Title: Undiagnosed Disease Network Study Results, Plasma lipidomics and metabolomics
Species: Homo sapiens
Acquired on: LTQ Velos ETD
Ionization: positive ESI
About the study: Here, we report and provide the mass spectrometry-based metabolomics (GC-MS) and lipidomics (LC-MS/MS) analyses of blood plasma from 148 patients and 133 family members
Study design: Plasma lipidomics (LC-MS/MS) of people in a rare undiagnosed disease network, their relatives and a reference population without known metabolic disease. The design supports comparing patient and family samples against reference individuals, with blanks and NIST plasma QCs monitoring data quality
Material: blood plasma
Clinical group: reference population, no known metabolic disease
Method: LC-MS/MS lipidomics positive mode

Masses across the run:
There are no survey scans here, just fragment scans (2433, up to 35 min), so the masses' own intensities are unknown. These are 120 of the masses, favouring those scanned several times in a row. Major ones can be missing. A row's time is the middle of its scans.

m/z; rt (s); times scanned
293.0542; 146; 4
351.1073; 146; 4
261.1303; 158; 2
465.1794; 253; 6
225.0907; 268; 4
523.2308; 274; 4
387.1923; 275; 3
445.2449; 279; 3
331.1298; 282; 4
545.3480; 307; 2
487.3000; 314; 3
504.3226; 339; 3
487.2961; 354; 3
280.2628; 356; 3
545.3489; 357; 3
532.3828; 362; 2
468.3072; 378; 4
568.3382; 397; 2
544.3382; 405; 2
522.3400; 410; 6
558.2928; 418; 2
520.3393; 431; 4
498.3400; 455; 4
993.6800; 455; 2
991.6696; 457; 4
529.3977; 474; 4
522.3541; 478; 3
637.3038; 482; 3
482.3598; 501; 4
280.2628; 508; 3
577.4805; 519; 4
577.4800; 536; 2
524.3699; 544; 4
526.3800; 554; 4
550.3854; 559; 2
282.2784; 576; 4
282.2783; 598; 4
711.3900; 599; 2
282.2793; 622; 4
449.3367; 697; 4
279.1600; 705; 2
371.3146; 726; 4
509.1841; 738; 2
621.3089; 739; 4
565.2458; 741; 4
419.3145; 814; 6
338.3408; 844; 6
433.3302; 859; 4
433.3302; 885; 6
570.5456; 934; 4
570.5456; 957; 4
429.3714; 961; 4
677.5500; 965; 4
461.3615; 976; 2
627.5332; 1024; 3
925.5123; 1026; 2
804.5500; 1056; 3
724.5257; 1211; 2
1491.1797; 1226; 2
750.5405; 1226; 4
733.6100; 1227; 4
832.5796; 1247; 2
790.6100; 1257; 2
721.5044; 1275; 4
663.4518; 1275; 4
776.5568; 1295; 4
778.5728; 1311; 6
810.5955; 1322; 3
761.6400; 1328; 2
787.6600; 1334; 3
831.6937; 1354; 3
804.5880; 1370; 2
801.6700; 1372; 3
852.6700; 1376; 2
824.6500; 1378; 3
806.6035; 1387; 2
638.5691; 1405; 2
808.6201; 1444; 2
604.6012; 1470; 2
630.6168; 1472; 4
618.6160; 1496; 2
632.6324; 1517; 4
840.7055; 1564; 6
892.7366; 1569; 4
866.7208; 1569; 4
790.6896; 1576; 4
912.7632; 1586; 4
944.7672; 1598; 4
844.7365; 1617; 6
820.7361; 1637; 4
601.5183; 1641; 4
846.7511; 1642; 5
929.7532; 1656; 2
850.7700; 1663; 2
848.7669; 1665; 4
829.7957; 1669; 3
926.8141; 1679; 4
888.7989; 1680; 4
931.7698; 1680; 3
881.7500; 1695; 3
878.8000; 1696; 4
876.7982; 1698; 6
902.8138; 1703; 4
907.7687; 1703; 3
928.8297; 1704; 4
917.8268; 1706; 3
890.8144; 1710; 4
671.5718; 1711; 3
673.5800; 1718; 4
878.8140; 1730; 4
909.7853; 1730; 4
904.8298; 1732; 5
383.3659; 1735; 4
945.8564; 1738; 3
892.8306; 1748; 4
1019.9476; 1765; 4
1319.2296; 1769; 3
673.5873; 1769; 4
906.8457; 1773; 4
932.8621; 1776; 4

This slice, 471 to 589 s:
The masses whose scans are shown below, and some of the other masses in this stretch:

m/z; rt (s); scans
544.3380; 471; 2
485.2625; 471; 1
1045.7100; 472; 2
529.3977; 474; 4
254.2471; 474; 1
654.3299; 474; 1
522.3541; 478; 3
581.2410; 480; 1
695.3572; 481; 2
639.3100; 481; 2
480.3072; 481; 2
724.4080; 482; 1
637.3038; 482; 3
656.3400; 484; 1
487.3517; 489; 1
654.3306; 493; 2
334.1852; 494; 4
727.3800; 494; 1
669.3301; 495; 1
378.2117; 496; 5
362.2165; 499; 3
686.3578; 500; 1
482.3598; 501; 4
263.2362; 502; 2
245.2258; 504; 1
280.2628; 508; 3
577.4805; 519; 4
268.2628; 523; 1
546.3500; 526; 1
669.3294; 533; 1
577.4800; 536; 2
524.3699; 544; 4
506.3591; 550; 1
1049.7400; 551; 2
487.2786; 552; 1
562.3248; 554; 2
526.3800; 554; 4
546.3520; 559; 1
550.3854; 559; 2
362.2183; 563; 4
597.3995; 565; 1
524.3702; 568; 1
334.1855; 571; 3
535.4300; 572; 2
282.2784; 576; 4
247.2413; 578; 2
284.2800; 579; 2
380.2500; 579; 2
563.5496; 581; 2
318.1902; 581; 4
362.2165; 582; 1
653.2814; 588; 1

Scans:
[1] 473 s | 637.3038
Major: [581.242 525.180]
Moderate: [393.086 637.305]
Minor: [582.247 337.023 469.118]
Tentative composition C33H51O8P2+. (p = 0.58).
Peak formulas, by exact mass:
  337.023 = C11H15O8P2+
  393.086 = C15H23O8P2+
  469.118 = C21H27O8P2+
  525.180 = C25H35O8P2+
  581.242 = C29H43O8P2+
  637.305 = C33H51O8P2+ (precursor)
Ranked candidates for C33H50O8P2 [M+H]+:
  47% CC(C)(C)c1ccc(OP2(=O)OCC3(CO2)COP(=O)(Oc2ccc(C(C)(C)C)cc2C(C)(C)C)OC3)c(C(C)(C)C)c1
  53% not listed

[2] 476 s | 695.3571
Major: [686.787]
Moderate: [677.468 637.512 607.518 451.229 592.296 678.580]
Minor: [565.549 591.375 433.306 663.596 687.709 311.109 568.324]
Tentative composition C35H57N2O8P2+. Another ion of the same compound would help confirm this.

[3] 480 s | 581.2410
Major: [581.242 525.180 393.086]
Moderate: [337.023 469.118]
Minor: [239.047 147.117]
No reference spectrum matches. Candidate ion formulas, none certain: C29H43O8P2+, score 0.24. Losses from the precursor: C4H8 to 525.180. Low-mass fragments fit 147.117 C11H15+.

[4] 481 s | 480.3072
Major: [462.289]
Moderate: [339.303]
Tentative composition C23H47NO7P+. This scan alone may not settle the call. Some main peaks are unassigned, so the spectrum may be mixed.

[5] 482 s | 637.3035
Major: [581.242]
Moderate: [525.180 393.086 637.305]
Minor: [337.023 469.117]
Tentative composition C33H51O8P2+. Another ion of the same compound would help confirm this. (p = 0.73).
Peak formulas, by exact mass:
  337.023 = C11H15O8P2+
  393.086 = C15H23O8P2+
  469.117 = C21H27O8P2+
  525.180 = C25H35O8P2+
  581.242 = C29H43O8P2+
  637.305 = C33H51O8P2+ (precursor)

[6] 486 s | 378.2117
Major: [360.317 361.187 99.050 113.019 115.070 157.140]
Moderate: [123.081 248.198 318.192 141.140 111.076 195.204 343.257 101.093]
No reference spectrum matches. No confident formula. Losses from the precursor: C2H4O2 to 318.192. Low-mass fragments fit 123.081 C8H11O+.

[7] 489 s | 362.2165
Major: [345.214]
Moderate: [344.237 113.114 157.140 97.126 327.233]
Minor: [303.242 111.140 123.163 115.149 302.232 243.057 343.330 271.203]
Ion formula C17H32NO7+; adduct and structure open. This scan alone may not settle the call. (p = 0.95)

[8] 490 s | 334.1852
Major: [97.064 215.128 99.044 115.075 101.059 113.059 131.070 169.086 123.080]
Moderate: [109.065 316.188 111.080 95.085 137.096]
Likely formula C15H24O7 ([M+NH4]+, ion C15H28NO7+). This scan alone may not settle the call. (p = 0.72).
Peak formulas, by exact mass:
  95.085 = C7H11+
  97.064 = C6H9O+
  99.044 = C5H7O2+
  101.059 = C5H9O2+
  109.065 = C7H9O+
  111.080 = C7H11O+
  113.059 = C6H9O2+
  115.075 = C6H11O2+
  123.080 = C8H11O+
  131.070 = C6H11O3+
  137.096 = C9H13O+
  169.086 = C9H13O3+
  215.128 = C11H19O4+

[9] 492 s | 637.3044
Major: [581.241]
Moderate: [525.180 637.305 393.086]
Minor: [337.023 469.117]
Tentative composition C33H51O8P2+. Another ion of the same compound would help confirm this. (p = 0.67).
Peak formulas, by exact mass:
  337.023 = C11H15O8P2+
  393.086 = C15H23O8P2+
  469.117 = C21H27O8P2+
  525.180 = C25H35O8P2+
  581.241 = C29H43O8P2+
  637.305 = C33H51O8P2+ (precursor)

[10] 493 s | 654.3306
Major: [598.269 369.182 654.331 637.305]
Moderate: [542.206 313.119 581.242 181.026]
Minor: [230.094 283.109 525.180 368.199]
Tentative composition C33H54NO8P2+. This scan alone may not settle the call. (p = 0.76).
Peak formulas, by exact mass:
  181.026 = C5H10O5P+
  230.094 = C10H17NO3P+
  283.109 = C14H20O4P+
  313.119 = C15H22O5P+
  368.199 = C19H31NO4P+
  369.182 = C19H30O5P+
  525.180 = C25H35O8P2+
  542.206 = C25H38NO8P2+
  581.242 = C29H43O8P2+
  598.269 = C29H46NO8P2+
  637.305 = C33H51O8P2+
  654.331 = C33H54NO8P2+ (precursor)

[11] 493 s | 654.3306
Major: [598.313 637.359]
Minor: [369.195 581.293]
Tentative composition C33H54NO8P2+. This scan alone may not settle the call.

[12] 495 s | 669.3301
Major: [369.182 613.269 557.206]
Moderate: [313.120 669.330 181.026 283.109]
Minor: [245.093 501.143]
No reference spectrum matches. Candidate ion formulas, none certain: C34H55O9P2+, score 0.20. Losses from the precursor: C4H8 to 613.269.

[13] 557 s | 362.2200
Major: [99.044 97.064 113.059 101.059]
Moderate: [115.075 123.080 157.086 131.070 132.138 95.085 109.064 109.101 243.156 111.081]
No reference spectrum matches. No confident formula. Low-mass fragments fit 157.086 C8H13O3+, 132.138 C7H18NO+, 131.070 C6H11O3+, 123.080 C8H11O+, 115.075 C6H11O2+, 113.059 C6H9O2+, 111.081 C7H11O+, 109.101 C8H13+, 109.064 C7H9O+, 101.059 C5H9O2+, 99.044 C5H7O2+, 97.064 C6H9O+, 95.085 C7H11+.

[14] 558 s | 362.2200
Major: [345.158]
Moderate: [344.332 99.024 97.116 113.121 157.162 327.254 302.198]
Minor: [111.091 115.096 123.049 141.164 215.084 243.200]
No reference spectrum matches. No confident formula. Losses from the precursor: C2H4O2 to 302.198. Low-mass fragments fit 141.164 C10H21+, 111.091 C6H11N2+.

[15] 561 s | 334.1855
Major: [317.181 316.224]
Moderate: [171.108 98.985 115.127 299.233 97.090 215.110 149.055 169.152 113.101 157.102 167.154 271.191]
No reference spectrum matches. No confident formula. Low-mass fragments fit 167.154 C10H19N2+.

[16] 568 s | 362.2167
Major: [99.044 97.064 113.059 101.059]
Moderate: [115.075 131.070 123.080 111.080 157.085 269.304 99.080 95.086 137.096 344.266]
Likely formula C17H28O7 ([M+NH4]+, ion C17H32NO7+). (p = 0.77).
Peak formulas, by exact mass:
  95.086 = C7H11+
  97.064 = C6H9O+
  99.044 = C5H7O2+
  99.080 = C6H11O+
  101.059 = C5H9O2+
  111.080 = C7H11O+
  113.059 = C6H9O2+
  115.075 = C6H11O2+
  123.080 = C8H11O+
  131.070 = C6H11O3+
  137.096 = C9H13O+
  157.085 = C8H13O3+

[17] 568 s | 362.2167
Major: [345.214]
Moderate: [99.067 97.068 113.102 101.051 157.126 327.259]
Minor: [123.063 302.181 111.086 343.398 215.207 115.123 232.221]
Ion formula C17H32NO7+; adduct and structure open. This scan alone may not settle the call. (p = 0.95)

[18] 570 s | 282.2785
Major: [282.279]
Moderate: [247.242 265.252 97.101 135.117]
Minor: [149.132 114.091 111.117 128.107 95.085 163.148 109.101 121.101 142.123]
Tentatively the lipid FA 18:1 amide (C18H35NO, [M+H]+). (p = 0.53).
Peak formulas, by exact mass:
  95.085 = C7H11+
  97.101 = C7H13+
  109.101 = C8H13+
  111.117 = C8H15+
  114.091 = C6H12NO+
  121.101 = C9H13+
  128.107 = C7H14NO+
  135.117 = C10H15+
  142.123 = C8H16NO+
  149.132 = C11H17+
  247.242 = C18H31+
  265.252 = C18H33O+
  282.279 = C18H36NO+ (precursor)

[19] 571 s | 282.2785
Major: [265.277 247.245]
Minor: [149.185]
Tentative composition C18H36NO+. (p = 0.83)

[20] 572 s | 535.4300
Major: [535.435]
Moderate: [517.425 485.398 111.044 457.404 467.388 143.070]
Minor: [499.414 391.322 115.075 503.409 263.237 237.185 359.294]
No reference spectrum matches. No confident formula. Low-mass fragments fit 143.070 C7H11O3+, 115.075 C6H11O2+, 111.044 C6H7O2+.

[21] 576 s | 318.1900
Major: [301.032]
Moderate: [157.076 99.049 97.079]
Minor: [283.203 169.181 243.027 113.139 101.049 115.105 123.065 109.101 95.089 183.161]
Ion formula C15H28NO6+; adduct and structure open. This scan alone may not settle the call. Some main peaks are unassigned, so the spectrum may be mixed.

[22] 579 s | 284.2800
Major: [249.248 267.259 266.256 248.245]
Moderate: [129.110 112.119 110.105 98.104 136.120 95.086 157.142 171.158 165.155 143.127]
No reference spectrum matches. No confident formula.

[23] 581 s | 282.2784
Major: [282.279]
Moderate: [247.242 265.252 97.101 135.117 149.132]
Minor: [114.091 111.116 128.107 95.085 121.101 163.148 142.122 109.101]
Tentatively the lipid FA 18:1 amide (C18H35NO, [M+H]+). (p = 0.53).
Peak formulas, by exact mass:
  95.085 = C7H11+
  97.101 = C7H13+
  109.101 = C8H13+
  111.116 = C8H15+
  114.091 = C6H12NO+
  121.101 = C9H13+
  128.107 = C7H14NO+
  135.117 = C10H15+
  142.122 = C8H16NO+
  149.132 = C11H17+
  247.242 = C18H31+
  265.252 = C18H33O+
  282.279 = C18H36NO+ (precursor)

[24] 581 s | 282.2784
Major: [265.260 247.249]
Tentative composition C18H36NO+. Some main peaks are unassigned, so the spectrum may be mixed.

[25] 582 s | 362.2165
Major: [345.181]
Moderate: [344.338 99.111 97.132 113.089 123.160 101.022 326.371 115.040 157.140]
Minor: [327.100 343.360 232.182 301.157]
Ion formula C17H32NO7+; adduct and structure open. This scan alone may not settle the call.

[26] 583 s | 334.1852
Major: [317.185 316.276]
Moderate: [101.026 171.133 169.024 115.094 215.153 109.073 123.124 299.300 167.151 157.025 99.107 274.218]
Ion formula C15H28NO7+; adduct and structure open. This scan alone may not settle the call.

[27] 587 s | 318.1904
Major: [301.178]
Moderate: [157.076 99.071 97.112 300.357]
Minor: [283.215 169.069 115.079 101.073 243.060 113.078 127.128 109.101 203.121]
Ion formula C15H28NO6+; adduct and structure open. This scan alone may not settle the call. Some main peaks are unassigned, so the spectrum may be mixed.

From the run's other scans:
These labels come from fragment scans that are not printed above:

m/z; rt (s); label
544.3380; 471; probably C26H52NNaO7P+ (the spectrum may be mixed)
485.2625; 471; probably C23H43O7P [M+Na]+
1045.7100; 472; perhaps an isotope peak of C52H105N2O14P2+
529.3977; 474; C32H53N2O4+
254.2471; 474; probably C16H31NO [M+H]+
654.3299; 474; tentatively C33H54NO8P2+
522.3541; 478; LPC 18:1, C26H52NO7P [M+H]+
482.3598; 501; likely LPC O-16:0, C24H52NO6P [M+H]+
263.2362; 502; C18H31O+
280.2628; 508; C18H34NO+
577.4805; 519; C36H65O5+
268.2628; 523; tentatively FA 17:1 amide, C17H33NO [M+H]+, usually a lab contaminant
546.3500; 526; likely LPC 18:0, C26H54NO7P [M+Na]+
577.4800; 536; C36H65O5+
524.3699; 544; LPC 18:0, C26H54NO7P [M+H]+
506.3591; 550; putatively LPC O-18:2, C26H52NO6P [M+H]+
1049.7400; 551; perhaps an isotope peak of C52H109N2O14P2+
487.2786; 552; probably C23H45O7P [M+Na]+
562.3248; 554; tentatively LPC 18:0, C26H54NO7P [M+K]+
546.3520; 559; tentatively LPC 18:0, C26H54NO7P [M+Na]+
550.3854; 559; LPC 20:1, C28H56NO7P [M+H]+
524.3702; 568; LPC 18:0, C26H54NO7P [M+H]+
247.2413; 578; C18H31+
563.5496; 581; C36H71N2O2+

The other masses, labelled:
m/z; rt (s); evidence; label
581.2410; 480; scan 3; unknown
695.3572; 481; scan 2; tentatively C35H57N2O8P2+
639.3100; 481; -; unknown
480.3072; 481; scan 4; tentatively C23H47NO7P+ (the spectrum may be mixed)
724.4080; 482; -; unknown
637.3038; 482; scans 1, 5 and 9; tentatively C33H51O8P2+
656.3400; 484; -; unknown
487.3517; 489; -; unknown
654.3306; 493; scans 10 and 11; tentatively C33H54NO8P2+
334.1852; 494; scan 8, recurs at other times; probably C15H24O7 [M+NH4]+ (perhaps background, or a peak's tail)
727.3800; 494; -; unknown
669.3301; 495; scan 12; unknown
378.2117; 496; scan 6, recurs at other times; unknown (perhaps background, or a peak's tail)
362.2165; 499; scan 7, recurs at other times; probably C17H32NO7+ (perhaps background, or a peak's tail)
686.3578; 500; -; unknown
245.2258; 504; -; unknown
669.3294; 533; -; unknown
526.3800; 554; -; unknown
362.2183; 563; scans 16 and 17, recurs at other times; probably C17H28O7 [M+NH4]+ (perhaps background, or a peak's tail)
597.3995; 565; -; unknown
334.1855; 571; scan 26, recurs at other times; probably C15H28NO7+ (perhaps background, or a peak's tail)
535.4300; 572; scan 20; unknown
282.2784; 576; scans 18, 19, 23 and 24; tentatively FA 18:1 amide, C18H35NO [M+H]+, usually a lab contaminant
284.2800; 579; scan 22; unknown
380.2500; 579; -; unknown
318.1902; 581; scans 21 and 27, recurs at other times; probably C15H28NO6+ (the spectrum may be mixed) (perhaps background, or a peak's tail)
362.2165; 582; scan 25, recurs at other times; probably C17H32NO7+ (perhaps background, or a peak's tail)
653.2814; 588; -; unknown